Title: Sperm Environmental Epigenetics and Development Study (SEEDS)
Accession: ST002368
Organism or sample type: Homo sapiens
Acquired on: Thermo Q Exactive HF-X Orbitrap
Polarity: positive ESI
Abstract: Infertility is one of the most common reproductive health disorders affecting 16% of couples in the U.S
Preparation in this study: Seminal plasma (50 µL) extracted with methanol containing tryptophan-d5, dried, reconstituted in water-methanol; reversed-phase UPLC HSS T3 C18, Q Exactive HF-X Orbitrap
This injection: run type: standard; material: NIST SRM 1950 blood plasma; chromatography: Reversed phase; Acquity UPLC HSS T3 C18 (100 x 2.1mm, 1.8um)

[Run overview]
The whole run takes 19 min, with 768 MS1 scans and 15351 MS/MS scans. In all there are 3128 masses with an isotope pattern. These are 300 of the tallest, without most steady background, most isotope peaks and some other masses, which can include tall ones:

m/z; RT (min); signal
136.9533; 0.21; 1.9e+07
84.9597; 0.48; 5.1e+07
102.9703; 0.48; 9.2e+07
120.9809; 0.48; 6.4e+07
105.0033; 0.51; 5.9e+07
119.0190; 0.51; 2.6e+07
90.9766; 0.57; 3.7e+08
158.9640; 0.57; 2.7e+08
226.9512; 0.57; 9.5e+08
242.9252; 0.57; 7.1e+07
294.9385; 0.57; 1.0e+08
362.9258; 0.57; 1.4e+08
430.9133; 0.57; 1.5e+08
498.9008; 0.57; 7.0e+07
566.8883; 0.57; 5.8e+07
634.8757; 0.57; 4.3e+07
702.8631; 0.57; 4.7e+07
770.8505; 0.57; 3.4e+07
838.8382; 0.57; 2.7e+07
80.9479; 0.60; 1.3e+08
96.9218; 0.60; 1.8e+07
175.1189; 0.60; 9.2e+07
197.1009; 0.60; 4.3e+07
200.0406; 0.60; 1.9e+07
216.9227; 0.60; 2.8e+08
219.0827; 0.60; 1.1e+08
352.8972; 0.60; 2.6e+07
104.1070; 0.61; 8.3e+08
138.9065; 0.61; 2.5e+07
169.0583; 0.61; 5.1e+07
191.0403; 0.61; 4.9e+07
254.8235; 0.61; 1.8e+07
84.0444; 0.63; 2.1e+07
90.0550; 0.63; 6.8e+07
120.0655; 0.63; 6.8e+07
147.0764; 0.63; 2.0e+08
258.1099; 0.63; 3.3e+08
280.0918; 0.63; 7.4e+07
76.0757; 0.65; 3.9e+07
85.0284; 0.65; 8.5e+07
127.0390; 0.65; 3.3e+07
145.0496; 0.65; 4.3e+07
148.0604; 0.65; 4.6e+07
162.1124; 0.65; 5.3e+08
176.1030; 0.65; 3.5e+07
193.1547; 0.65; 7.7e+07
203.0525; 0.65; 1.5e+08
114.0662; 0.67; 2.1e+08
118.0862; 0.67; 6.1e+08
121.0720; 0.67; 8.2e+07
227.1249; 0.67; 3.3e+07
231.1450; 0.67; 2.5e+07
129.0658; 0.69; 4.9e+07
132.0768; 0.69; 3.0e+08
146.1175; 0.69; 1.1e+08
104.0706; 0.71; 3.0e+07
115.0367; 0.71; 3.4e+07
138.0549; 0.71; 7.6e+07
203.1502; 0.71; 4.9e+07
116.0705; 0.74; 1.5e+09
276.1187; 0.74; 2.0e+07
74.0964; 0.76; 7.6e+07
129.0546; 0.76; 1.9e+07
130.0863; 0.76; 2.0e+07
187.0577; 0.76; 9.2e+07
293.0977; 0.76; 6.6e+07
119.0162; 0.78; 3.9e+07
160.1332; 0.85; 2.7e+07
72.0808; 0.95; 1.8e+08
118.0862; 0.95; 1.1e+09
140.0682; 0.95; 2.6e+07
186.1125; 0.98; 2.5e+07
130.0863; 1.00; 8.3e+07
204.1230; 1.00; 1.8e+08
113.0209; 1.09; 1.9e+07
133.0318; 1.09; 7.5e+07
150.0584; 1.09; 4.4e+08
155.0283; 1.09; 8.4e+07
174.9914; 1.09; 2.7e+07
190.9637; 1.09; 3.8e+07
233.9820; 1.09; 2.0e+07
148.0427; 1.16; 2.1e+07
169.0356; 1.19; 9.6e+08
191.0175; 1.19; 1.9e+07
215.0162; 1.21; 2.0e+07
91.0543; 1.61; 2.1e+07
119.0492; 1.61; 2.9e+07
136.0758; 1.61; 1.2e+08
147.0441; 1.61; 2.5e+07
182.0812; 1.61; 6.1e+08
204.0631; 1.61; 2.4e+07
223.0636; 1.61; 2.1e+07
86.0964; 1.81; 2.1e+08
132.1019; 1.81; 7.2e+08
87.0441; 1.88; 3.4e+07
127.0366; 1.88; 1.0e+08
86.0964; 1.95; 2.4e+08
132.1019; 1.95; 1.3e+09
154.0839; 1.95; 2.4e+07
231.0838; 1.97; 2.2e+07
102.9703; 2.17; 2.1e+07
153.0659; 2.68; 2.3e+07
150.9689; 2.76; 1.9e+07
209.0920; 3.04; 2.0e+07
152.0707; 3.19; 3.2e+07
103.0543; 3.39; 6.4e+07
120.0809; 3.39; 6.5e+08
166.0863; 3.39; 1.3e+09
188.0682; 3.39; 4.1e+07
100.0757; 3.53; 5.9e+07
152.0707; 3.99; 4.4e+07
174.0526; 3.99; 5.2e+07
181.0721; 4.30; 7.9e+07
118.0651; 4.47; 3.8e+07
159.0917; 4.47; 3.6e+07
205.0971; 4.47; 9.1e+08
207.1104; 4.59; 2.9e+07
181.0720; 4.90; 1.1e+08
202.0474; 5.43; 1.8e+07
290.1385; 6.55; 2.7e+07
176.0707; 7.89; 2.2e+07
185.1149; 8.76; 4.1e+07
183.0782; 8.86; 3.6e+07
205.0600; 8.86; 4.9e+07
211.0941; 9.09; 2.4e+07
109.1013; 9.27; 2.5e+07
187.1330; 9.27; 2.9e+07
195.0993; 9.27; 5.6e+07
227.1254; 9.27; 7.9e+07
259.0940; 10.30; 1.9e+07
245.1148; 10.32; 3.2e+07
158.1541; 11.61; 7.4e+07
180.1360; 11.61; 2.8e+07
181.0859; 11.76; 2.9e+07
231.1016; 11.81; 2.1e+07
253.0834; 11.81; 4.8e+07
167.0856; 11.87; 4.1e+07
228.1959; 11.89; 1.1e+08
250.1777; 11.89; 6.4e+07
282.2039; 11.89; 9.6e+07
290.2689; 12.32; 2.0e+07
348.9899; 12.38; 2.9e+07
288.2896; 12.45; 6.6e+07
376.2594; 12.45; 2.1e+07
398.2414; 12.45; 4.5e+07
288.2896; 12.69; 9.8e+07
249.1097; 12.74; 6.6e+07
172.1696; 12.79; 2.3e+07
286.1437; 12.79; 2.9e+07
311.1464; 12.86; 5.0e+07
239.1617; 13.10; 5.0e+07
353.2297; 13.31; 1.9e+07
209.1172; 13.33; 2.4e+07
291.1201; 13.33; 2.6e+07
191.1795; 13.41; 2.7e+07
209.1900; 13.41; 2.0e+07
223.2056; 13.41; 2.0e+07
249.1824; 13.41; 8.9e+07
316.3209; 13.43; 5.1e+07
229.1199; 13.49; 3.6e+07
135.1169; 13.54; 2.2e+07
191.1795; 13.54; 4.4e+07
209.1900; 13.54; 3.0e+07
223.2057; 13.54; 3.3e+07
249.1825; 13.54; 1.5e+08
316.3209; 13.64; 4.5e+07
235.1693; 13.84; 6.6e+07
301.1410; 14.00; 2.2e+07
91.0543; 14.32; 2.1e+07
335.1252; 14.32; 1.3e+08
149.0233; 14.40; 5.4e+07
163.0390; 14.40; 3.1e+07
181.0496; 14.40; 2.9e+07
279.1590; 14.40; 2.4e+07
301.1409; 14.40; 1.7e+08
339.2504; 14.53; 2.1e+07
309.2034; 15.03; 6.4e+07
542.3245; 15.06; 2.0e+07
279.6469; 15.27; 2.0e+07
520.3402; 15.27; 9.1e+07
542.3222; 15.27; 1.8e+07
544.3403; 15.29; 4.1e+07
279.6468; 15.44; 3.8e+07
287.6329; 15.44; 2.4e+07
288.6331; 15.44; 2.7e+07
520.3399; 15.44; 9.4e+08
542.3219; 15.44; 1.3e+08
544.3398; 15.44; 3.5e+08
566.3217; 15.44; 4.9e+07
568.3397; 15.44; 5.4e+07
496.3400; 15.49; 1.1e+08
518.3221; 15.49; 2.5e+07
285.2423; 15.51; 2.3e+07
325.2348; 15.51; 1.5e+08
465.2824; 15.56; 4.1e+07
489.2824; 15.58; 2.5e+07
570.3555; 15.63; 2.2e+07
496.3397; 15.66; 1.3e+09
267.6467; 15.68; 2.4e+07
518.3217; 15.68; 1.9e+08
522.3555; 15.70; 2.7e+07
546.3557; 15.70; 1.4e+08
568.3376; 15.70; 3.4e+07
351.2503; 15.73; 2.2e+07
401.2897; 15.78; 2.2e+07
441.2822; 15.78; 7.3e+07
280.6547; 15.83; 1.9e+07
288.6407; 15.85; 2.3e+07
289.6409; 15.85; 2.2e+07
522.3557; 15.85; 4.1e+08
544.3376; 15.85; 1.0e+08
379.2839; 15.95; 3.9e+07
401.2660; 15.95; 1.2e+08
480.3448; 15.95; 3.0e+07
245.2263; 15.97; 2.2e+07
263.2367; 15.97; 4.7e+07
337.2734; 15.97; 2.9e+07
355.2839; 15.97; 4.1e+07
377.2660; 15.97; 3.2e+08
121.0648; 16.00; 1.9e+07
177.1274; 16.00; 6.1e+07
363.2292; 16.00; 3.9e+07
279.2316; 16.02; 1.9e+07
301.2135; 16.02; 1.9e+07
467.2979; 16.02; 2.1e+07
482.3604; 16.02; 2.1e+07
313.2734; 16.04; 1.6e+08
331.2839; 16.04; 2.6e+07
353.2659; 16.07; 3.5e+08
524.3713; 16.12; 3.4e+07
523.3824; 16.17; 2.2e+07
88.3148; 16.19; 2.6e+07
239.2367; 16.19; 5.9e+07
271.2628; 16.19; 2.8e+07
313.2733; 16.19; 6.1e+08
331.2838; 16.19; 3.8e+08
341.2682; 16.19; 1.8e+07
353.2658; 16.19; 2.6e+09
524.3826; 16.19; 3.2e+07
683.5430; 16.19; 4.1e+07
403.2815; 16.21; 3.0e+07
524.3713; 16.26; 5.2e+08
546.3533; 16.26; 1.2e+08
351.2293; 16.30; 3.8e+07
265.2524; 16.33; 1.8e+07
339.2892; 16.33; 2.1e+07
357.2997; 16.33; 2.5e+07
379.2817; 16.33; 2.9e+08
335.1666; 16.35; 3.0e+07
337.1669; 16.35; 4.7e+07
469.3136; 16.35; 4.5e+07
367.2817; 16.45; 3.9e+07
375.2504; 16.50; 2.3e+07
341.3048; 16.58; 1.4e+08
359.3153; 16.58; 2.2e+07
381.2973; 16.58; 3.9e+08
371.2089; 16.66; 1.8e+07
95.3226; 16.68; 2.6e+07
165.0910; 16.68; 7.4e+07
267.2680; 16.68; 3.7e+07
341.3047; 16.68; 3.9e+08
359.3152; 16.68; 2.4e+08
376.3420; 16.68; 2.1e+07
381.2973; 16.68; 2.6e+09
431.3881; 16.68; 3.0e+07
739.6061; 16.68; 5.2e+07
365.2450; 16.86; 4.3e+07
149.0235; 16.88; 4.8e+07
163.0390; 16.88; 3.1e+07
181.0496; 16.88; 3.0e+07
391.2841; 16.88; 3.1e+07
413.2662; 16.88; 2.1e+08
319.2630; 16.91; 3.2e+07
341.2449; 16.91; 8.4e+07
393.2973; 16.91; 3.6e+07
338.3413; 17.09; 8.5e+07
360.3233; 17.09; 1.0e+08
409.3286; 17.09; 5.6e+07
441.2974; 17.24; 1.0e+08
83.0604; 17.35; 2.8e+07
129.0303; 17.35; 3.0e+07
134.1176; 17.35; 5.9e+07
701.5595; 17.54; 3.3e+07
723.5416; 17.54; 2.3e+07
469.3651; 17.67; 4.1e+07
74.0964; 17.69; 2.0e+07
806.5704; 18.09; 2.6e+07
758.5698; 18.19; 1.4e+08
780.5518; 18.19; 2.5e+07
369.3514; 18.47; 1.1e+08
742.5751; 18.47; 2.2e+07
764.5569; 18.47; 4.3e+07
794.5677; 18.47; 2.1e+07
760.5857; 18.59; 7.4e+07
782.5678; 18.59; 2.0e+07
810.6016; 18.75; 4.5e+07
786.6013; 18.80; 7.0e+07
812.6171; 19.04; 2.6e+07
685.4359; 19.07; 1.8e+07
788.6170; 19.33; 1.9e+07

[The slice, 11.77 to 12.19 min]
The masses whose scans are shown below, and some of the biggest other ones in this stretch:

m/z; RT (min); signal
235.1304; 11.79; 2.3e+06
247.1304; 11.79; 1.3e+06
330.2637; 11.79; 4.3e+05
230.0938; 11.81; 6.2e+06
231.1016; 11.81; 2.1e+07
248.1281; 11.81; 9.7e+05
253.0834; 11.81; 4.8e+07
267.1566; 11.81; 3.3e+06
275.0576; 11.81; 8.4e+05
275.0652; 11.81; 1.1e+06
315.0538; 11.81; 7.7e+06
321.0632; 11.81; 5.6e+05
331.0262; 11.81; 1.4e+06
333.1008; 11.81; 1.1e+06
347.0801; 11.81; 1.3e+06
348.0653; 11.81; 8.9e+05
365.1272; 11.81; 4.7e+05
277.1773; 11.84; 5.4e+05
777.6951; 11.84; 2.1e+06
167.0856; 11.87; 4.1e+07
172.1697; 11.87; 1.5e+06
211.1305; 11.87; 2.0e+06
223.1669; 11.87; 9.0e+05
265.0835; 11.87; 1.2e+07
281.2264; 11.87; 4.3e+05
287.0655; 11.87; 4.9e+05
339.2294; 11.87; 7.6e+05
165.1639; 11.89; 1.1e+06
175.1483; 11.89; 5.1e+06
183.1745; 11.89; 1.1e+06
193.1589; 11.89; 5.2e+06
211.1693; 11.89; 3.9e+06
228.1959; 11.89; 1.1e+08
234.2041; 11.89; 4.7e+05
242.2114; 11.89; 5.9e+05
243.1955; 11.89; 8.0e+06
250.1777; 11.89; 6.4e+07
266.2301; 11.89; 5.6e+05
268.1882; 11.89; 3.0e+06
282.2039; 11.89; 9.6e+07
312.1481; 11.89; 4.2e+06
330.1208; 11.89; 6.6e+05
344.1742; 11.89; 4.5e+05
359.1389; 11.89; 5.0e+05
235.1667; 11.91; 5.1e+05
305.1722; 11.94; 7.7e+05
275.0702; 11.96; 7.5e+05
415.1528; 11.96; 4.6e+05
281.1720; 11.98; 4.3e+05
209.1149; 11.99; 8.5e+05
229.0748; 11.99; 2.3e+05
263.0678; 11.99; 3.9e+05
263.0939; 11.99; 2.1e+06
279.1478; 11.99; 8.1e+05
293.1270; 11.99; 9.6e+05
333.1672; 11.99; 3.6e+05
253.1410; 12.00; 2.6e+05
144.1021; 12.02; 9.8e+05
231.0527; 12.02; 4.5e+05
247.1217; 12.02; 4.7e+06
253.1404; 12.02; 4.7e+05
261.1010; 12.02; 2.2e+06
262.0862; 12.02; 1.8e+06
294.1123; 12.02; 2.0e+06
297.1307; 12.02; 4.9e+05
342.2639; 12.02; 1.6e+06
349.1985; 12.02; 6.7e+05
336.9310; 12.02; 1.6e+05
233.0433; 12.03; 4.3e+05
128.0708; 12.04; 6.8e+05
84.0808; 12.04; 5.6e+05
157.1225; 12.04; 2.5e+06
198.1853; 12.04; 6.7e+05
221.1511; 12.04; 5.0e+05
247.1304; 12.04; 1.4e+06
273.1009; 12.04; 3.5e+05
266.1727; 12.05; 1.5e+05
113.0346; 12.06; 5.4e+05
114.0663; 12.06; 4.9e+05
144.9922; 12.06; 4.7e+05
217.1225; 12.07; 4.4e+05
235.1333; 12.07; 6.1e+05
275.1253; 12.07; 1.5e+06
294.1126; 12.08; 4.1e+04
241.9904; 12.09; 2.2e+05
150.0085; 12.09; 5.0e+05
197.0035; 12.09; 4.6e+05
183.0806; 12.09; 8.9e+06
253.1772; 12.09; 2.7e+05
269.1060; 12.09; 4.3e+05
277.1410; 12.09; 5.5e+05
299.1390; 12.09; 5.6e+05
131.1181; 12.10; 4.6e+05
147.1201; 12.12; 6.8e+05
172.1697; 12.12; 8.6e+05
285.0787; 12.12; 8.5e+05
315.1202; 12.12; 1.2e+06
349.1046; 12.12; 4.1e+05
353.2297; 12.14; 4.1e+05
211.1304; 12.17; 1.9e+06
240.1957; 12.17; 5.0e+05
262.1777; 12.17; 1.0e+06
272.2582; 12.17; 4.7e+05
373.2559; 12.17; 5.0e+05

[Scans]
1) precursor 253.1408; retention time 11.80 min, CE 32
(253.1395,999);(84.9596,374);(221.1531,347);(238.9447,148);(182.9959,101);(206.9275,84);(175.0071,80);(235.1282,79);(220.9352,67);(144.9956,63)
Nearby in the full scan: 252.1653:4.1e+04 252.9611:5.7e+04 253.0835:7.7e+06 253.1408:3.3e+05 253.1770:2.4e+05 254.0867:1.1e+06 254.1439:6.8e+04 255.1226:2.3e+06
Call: Tentative composition C12H22NaO4+. This ion alone may not settle the call. The spectrum may be mixed.

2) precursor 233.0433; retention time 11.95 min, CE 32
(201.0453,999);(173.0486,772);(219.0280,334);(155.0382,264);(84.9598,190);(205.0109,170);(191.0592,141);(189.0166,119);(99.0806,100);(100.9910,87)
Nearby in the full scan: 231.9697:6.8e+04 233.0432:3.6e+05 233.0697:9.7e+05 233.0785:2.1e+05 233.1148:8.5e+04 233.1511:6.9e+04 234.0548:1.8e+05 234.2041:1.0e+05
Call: Unknown. The spectrum may be mixed.

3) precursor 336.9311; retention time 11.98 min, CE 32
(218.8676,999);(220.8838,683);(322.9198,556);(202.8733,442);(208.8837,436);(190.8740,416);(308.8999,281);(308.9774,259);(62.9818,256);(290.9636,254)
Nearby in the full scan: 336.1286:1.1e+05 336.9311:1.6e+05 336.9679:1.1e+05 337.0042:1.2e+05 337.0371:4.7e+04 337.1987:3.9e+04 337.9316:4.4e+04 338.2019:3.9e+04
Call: Reads as inorganic or metal-containing ion. The spectrum may be mixed.

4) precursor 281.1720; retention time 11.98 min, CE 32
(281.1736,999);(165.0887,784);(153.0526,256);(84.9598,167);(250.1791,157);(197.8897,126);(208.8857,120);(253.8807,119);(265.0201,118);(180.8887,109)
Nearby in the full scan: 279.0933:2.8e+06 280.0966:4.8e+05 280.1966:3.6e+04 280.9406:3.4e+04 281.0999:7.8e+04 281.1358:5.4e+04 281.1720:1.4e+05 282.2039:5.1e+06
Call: Tentative composition C14H26NaO4+. This scan alone may not settle the call. The spectrum may be mixed.

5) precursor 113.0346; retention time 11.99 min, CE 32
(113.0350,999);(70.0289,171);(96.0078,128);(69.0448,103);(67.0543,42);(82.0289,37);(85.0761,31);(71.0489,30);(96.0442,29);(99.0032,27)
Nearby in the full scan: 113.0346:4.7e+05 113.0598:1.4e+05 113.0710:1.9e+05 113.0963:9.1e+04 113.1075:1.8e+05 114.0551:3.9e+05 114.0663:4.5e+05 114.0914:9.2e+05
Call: [M+H]+ of C4H4N2O2; best candidate, uncertain: Uracil, O=c1cc[nH]c(=O)[nH]1. The spectrum may be mixed.
Candidates for C4H4N2O2 [M+H]+, with the chance of each:
Uracil, O=c1cc[nH]c(=O)[nH]1 (64%)
other (36%)
Annotated peaks:
113.0350 precursor
96.0078 C4H2NO2+ (NH3 lost)
70.0289 C3H4NO+ (HNCO lost)
69.0448 C3H5N2+ (CO2 lost)

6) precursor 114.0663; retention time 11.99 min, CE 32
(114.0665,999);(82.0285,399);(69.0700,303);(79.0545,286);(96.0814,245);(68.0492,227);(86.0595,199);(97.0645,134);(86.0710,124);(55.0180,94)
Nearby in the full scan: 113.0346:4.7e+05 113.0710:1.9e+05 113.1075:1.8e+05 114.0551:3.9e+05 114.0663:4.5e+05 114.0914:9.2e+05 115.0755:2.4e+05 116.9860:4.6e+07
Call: Composition C4H8N3O+; not identified further. The spectrum may be mixed.

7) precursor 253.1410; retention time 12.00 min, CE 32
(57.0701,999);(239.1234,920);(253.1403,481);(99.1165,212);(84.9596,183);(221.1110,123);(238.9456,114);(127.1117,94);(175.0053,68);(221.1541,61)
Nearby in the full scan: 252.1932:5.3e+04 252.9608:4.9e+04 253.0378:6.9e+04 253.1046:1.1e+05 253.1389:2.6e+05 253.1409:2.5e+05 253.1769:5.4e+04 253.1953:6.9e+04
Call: Small ions: 127.1117 C8H15O+, 99.1165 C7H15+, 57.0701 C4H9+. The spectrum may be mixed.

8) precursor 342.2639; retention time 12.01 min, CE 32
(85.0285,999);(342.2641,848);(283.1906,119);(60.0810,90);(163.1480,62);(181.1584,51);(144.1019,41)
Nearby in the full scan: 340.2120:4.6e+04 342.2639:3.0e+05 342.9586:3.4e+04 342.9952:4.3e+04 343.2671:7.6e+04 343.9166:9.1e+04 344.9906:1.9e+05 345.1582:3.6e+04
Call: Fragments are those of a acylcarnitine. Mass fits CAR 12:1, C19H35NO4, as [M+H]+.
Annotated peaks:
342.2641 precursor
283.1906 C16H27O4+ (C3H9N lost)
181.1584 C12H21O+
163.1480 C12H19+
144.1019 C7H14NO2+
85.0285 C4H5O2+
60.0810 C3H10N+

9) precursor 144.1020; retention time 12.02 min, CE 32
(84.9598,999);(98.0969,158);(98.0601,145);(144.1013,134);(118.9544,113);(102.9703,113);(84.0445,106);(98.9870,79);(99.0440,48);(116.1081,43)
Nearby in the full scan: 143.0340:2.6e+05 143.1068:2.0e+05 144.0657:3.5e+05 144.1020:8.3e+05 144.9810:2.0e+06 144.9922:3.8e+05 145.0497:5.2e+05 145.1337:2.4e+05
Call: Composition C7H14NO2+; not identified further. Much of the strong signal is not assigned to this ion. The spectrum may be mixed.

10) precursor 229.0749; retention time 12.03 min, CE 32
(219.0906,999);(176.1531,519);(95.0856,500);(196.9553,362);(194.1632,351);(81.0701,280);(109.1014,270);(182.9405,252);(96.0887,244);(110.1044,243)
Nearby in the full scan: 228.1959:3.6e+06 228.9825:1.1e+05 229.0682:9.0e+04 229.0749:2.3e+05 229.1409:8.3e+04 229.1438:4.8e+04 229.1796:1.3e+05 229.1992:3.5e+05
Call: Small ions: 109.1014 C8H13+, 95.0856 C7H11+, 81.0701 C6H9+. The spectrum may be mixed.

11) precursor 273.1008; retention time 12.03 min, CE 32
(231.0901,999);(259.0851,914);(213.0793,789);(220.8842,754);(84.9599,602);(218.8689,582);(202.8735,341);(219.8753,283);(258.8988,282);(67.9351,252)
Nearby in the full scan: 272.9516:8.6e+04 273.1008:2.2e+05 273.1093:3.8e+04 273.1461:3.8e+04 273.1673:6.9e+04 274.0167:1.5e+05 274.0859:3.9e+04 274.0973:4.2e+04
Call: Neutral losses: C2H2O to 231.0901, C2H4O2 to 213.0793. The spectrum may be mixed.

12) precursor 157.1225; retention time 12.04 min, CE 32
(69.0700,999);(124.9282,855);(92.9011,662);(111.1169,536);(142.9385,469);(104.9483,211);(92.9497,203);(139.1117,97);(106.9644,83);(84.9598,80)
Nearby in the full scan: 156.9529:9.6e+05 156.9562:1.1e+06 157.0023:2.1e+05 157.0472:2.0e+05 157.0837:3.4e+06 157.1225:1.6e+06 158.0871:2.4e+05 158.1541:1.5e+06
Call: Ion C9H17O2+, likely [M+H]+ of C9H16O2; structure open. Much of the strong signal is not assigned to this ion. The spectrum may be mixed.

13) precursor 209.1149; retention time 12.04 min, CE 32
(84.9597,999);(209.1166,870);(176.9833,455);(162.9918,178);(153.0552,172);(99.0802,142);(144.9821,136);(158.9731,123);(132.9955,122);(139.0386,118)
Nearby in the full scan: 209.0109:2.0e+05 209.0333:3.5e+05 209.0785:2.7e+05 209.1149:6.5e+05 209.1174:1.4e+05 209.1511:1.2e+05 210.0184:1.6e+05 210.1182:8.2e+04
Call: Small ions: 99.0802 C6H11O+. The spectrum may be mixed.

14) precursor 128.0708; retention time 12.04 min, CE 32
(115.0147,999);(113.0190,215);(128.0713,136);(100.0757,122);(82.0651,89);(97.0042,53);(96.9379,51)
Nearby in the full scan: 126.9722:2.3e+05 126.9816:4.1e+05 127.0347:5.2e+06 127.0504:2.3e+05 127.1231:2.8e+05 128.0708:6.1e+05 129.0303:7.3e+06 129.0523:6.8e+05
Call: Composition C6H10NO2+; not identified further. This scan alone may not settle the call. Much of the strong signal is not assigned to this ion. The spectrum may be mixed.

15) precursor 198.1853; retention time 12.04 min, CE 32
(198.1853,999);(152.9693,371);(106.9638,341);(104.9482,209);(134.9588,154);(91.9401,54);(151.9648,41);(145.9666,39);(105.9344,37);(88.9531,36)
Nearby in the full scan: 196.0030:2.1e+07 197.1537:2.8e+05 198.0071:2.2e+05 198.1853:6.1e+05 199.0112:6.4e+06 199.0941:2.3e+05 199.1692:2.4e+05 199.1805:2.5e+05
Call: Reads as inorganic or metal-containing ion.

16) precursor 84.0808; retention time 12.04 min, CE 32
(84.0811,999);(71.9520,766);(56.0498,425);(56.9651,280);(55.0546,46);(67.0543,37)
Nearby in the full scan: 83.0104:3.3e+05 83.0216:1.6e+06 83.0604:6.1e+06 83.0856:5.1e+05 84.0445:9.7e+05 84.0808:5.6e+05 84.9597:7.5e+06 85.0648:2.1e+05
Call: Composition C5H10N+; not identified further. The spectrum may be mixed.

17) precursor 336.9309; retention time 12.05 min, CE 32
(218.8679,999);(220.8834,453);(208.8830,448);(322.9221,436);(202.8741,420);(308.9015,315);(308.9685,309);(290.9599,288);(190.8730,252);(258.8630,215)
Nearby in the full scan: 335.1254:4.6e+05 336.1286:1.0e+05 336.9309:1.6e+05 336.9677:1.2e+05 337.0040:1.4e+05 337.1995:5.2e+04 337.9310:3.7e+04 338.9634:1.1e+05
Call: Reads as inorganic or metal-containing ion. The spectrum may be mixed.

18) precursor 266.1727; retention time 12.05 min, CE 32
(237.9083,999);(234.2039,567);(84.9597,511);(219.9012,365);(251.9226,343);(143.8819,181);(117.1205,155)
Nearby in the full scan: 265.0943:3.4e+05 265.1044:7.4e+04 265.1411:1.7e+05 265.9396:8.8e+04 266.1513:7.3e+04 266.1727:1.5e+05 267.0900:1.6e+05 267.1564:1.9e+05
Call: Reads as inorganic or metal-containing ion. The spectrum may be mixed.

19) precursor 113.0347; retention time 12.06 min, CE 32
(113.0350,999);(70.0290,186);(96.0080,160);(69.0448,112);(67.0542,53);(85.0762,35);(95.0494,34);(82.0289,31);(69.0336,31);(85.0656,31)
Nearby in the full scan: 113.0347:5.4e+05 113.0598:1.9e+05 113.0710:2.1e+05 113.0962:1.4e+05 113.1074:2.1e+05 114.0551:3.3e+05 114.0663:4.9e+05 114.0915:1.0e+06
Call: [M+H]+ of C4H4N2O2; best candidate, uncertain: Uracil, O=c1cc[nH]c(=O)[nH]1. The spectrum may be mixed.
Candidates for C4H4N2O2 [M+H]+, with the chance of each:
Uracil, O=c1cc[nH]c(=O)[nH]1 (64%)
other (36%)
Annotated peaks:
113.0350 precursor
96.0080 C4H2NO2+ (NH3 lost)
70.0290 C3H4NO+ (HNCO lost)
69.0448 C3H5N2+ (CO2 lost)

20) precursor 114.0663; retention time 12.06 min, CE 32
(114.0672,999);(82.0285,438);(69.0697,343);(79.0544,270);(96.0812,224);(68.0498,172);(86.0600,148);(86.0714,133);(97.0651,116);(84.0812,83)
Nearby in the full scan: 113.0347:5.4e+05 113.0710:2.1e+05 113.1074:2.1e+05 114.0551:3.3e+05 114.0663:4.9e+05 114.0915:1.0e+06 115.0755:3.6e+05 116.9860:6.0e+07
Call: Composition C4H8N3O+; not identified further. The spectrum may be mixed.

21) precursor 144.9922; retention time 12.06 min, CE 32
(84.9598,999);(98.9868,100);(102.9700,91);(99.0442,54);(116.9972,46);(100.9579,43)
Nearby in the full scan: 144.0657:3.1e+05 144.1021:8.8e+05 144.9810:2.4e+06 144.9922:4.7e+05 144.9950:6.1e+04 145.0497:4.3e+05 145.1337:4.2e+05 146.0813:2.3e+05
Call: Unknown. The spectrum may be mixed.

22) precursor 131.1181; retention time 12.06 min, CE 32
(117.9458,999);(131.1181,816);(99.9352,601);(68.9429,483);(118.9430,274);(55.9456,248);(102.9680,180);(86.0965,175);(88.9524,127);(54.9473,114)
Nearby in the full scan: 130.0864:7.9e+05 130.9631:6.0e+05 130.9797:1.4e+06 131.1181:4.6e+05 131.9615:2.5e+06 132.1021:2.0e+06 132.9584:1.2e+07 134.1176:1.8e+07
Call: Reads as inorganic or metal-containing ion. The spectrum may be mixed.

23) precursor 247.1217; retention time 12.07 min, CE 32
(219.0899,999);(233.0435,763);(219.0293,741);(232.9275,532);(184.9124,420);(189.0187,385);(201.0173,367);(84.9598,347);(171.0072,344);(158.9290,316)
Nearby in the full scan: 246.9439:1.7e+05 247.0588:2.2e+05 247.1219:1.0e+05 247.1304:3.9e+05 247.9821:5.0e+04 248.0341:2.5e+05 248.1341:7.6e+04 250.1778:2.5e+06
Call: Neutral losses: C2H4 to 219.0899. The spectrum may be mixed.

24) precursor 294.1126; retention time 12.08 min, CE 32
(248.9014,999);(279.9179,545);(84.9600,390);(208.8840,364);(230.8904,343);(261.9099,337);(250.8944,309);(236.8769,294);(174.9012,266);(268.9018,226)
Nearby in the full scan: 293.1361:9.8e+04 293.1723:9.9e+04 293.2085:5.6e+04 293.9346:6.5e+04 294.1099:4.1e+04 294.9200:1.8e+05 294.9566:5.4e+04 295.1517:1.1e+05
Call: Reads as iron adduct ion (FeC11H26O5+). This scan alone may not settle the call. The spectrum may be mixed.

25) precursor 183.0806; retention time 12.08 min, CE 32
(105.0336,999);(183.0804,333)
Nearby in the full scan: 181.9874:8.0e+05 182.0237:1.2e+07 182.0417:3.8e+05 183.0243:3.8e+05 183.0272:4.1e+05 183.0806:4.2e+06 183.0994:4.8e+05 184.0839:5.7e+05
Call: [M+H]+ of C13H10O, probably Benzophenone, O=C(c1ccccc1)c1ccccc1. Likely class: Benzene and substituted derivatives.
Candidates for C13H10O [M+H]+, with the chance of each:
Benzophenone, O=C(c1ccccc1)c1ccccc1 (82%)
1-phenylhepta-3,5-diyn-1-one, CC#CC#CCC(=O)c1ccccc1 (4%)
other (14%)
Annotated peaks:
183.0804 precursor
105.0336 C7H5O+ benzoyl

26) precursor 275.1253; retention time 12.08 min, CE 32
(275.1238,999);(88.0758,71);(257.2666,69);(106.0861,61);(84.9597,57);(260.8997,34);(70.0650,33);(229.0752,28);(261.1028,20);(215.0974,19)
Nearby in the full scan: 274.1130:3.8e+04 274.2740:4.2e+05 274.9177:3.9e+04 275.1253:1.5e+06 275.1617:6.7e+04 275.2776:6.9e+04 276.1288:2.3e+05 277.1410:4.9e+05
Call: Small ions: 106.0861 C4H12NO2+, 88.0758 C4H10NO+, 70.0650 C4H8N+.

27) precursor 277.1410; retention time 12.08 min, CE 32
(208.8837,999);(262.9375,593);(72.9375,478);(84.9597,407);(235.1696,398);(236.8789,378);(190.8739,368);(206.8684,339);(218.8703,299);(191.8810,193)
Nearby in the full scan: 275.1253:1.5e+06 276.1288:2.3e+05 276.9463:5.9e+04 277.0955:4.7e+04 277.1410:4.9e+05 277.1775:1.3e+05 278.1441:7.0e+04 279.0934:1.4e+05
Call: Reads as inorganic or metal-containing ion.

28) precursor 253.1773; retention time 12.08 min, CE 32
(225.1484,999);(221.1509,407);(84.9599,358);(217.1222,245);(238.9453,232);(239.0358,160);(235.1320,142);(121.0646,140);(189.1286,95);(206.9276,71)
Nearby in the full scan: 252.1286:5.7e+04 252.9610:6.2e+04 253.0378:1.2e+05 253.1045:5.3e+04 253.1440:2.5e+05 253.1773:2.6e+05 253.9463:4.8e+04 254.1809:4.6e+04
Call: Neutral losses: CH4O to 221.1509. The spectrum may be mixed.

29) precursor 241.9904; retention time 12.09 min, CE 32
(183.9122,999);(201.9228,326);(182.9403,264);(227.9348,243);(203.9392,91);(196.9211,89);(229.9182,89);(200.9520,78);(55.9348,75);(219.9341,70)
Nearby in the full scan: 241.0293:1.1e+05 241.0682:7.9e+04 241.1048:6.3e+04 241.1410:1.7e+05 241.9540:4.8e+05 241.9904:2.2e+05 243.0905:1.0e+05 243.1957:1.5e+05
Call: Reads as inorganic or metal-containing ion. The spectrum may be mixed.

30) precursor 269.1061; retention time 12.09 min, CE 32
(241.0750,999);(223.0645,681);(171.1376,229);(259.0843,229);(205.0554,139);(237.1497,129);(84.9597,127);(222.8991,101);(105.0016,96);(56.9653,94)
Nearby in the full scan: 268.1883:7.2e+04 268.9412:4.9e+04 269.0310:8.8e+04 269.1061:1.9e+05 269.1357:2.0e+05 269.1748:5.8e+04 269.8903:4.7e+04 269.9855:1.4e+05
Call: Reads as calcium adduct ion (CaC12H21O4+). The spectrum may be mixed.

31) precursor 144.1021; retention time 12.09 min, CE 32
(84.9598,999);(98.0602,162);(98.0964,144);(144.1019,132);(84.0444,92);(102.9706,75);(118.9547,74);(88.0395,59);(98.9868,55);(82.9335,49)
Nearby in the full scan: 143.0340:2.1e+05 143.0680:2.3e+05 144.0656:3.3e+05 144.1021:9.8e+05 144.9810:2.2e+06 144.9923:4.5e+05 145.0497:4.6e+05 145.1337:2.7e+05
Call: Composition C7H14NO2+; not identified further. Much of the strong signal is not assigned to this ion.

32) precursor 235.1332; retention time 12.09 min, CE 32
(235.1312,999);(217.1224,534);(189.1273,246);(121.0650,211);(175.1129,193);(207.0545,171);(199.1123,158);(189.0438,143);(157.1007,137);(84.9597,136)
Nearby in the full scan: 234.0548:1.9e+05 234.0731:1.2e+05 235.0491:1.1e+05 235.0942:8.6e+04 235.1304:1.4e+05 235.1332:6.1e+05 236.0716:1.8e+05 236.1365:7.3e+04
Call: Neutral losses: H2O to 217.1224, 2 H2O to 199.1123, CH2O2 to 189.1273, C2H4O2 to 175.1129. Formula candidates: C14H19O3+ 0.92. Assuming C14H19O3+: assigned product ions: 217.1224 C14H17O2+, 199.1123 C14H15O+, 189.1273 C13H17O+, 157.1007 C12H13+, 121.0650 C8H9O+. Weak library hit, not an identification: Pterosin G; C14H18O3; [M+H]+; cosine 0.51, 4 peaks.

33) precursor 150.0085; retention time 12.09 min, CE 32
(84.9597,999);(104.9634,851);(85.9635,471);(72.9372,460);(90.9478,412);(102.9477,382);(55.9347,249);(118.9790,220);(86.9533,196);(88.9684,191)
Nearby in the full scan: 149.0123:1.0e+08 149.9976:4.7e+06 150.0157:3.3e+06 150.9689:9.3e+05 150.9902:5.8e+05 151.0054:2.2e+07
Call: Reads as inorganic or metal-containing ion. The spectrum may be mixed.

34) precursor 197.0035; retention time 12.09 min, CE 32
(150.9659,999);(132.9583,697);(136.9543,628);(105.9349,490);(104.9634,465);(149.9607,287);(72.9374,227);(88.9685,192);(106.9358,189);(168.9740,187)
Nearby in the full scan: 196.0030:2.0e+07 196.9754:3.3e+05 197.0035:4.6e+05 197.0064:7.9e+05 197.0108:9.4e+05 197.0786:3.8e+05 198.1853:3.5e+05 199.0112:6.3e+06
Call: Reads as inorganic or metal-containing ion. The spectrum may be mixed.

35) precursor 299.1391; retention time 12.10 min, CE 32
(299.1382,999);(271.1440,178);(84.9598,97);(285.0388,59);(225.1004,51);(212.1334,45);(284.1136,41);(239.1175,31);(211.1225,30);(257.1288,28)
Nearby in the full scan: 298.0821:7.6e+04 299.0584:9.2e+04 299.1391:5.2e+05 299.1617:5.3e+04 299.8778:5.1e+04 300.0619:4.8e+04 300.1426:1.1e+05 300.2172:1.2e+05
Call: Tentative composition C17H19N2O3+.

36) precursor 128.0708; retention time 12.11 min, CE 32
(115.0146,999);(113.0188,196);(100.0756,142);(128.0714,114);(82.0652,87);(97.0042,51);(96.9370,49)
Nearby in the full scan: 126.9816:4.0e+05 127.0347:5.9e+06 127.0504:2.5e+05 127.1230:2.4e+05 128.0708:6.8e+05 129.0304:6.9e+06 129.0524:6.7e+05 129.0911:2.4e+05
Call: Composition C6H10NO2+; not identified further. This scan alone may not settle the call. Much of the strong signal is not assigned to this ion.

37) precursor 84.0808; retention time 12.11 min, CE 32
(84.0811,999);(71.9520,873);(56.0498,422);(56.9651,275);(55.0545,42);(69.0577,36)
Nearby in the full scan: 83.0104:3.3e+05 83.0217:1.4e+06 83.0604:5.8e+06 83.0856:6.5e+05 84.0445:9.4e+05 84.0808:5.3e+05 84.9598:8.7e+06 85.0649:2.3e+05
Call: Composition C5H10N+; not identified further. The spectrum may be mixed.

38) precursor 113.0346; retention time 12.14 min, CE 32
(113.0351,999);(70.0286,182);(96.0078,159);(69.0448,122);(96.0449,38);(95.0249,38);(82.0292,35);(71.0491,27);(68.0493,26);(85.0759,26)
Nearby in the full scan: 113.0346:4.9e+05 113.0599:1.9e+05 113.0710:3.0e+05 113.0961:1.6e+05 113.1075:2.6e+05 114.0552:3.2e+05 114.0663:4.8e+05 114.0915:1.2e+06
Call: [M+H]+ of C4H4N2O2; best candidate, uncertain: Uracil, O=c1cc[nH]c(=O)[nH]1. The spectrum may be mixed.
Candidates for C4H4N2O2 [M+H]+, with the chance of each:
Uracil, O=c1cc[nH]c(=O)[nH]1 (63%)
other (37%)
Annotated peaks:
113.0351 precursor
96.0078 C4H2NO2+ (NH3 lost)
95.0249 C4H3N2O+ (H2O lost)
70.0286 C3H4NO+ (HNCO lost)
69.0448 C3H5N2+ (CO2 lost)

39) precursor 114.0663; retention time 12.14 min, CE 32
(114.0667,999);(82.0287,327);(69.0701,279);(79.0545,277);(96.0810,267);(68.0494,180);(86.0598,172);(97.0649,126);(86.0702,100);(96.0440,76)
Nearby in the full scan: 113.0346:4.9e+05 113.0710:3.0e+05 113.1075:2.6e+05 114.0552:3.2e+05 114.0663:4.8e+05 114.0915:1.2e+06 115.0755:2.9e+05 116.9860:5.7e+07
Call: Tentative composition C4H8N3O+. The spectrum may be mixed.

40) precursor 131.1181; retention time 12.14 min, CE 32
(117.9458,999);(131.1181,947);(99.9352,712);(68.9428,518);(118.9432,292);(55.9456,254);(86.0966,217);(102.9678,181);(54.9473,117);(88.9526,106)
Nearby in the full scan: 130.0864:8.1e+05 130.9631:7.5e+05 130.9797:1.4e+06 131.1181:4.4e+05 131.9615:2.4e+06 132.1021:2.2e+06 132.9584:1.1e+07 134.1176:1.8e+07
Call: Reads as inorganic or metal-containing ion. The spectrum may be mixed.

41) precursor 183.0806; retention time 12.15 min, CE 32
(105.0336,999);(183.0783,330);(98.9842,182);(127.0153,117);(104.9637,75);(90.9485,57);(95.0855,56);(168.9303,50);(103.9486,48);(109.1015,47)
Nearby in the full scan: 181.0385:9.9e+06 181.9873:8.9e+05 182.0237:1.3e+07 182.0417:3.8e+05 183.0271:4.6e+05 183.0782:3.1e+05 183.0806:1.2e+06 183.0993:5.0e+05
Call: [M+H]+ of C13H10O; best candidate, uncertain: Benzophenone, O=C(c1ccccc1)c1ccccc1. The spectrum may be mixed.
Candidates for C13H10O [M+H]+, with the chance of each:
Benzophenone, O=C(c1ccccc1)c1ccccc1 (54%)
1-phenylhepta-2,4-diyn-1-one, CCC#CC#CC(=O)c1ccccc1 (8%)
other (38%)
Annotated peaks:
105.0336 C7H5O+ (C6H6 lost)

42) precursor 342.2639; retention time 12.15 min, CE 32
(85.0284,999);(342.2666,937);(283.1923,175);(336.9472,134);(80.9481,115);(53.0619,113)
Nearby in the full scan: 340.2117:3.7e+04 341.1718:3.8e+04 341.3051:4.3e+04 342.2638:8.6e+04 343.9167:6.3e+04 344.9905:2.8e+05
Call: Small ions: 85.0284 C4H5O2+. Formula candidates: C19H36NO4+ 0.18.

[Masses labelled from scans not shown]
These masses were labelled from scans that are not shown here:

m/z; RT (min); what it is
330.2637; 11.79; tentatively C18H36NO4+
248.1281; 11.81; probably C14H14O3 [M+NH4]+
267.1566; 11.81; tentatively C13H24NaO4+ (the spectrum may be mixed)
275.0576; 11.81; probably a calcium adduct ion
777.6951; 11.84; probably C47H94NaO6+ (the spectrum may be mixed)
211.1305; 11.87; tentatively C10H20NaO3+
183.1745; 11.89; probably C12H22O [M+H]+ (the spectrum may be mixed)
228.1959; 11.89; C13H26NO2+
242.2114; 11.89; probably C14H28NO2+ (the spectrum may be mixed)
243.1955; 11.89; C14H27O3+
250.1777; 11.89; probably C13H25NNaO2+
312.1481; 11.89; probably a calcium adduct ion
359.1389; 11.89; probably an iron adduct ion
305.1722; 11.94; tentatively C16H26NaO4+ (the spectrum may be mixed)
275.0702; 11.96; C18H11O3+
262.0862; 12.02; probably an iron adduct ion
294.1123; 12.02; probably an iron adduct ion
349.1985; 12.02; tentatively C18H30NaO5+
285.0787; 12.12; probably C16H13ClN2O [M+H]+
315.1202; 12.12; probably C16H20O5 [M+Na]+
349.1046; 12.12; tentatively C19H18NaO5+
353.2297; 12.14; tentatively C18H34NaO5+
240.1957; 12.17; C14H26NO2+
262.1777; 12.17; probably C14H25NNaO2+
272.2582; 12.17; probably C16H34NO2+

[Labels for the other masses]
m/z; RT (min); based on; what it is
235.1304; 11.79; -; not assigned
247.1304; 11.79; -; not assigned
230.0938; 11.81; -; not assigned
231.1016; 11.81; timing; probably [M+H]+ of the molecule that gives 248.1281 (C14H14O3)
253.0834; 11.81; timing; probably [M+Na]+ of the molecule that gives 248.1281 (C14H14O3)
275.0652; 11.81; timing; probably [M+2Na-H]+ of the molecule that gives 248.1281 (C14H14O3)
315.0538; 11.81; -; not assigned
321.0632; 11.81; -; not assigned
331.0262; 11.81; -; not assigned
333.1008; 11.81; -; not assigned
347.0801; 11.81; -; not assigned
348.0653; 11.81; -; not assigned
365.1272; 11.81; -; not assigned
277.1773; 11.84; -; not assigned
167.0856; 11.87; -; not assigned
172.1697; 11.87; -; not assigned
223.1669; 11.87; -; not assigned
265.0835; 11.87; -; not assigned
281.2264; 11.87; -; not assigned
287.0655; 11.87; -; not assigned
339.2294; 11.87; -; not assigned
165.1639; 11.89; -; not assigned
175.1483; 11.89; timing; probably [M+H-2H2O]+ of the molecule that gives 228.1959 (C13H22O2)
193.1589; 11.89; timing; probably [M+H-H2O]+ of the molecule that gives 228.1959 (C13H22O2)
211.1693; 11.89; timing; probably [M+H]+ of the molecule that gives 228.1959 (C13H22O2)
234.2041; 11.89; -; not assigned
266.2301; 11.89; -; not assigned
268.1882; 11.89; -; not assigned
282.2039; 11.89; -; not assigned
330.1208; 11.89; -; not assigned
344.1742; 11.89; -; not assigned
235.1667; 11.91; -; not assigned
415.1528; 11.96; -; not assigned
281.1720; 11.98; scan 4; tentatively C14H26NaO4+ (the spectrum may be mixed)
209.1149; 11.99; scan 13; not assigned
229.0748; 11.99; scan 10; not assigned
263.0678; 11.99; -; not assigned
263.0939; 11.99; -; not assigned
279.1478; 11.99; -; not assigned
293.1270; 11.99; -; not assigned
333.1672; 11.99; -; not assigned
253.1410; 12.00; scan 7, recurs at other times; not assigned (perhaps background, or a peak's tail)
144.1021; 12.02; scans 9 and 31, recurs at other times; probably C7H14NO2+ (the spectrum may be mixed) (perhaps background, or a peak's tail)
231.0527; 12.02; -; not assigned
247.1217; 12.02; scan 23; not assigned
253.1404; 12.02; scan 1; tentatively C12H22NaO4+ (the spectrum may be mixed)
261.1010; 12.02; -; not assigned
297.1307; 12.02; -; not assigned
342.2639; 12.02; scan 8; CAR 12:1, C19H35NO4 [M+H]+
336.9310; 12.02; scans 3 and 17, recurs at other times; probably an inorganic or metal-containing ion (perhaps background, or a peak's tail)
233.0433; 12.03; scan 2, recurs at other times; not assigned (perhaps background, or a peak's tail)
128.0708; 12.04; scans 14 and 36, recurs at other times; probably C6H10NO2+ (the spectrum may be mixed) (perhaps background, or a peak's tail)
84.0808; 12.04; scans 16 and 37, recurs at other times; probably C5H10N+ (the spectrum may be mixed) (perhaps background, or a peak's tail)
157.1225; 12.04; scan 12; probably C9H16O2 [M+H]+ (the spectrum may be mixed)
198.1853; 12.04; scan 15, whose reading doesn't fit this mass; not assigned
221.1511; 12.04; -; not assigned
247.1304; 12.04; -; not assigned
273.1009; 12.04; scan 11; not assigned
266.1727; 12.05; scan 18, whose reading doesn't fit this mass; not assigned
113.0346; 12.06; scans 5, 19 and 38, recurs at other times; tentatively Uracil, C4H4N2O2 [M+H]+ (the spectrum may be mixed) (perhaps background, or a peak's tail)
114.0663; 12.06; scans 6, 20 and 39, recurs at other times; probably C4H8N3O+ (the spectrum may be mixed) (perhaps background, or a peak's tail)
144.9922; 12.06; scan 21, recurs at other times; not assigned (perhaps background, or a peak's tail)
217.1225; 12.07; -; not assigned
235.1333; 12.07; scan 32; not assigned
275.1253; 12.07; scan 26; not assigned
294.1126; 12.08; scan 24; probably an iron adduct ion
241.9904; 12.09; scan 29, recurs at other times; probably an inorganic or metal-containing ion (perhaps background, or a peak's tail)
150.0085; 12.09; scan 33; probably an inorganic or metal-containing ion
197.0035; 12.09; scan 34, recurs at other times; probably an inorganic or metal-containing ion (perhaps background, or a peak's tail)
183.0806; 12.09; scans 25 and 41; likely Benzophenone, C13H10O [M+H]+, usually a lab contaminant
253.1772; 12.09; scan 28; not assigned
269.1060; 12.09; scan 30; probably a calcium adduct ion
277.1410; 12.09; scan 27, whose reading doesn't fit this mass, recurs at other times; not assigned (perhaps background, or a peak's tail)
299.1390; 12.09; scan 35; tentatively C17H19N2O3+
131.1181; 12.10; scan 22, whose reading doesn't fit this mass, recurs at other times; not assigned (perhaps background, or a peak's tail)
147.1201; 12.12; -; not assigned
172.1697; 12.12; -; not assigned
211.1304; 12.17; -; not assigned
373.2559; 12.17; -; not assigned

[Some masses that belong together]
- At 11.81 min, 4 masses probably come from one molecule, C14H14O3: 248.1281 [M+NH4]+, 231.1016 [M+H]+, 253.0834 [M+Na]+ and 275.0652 [M+2Na-H]+.
- At 11.89 min, 4 masses probably come from one molecule, C13H22O2: 228.1959 [M+NH4]+, 211.1693 [M+H]+, 193.1589 [M+H-H2O]+ and 175.1483 [M+H-2H2O]+.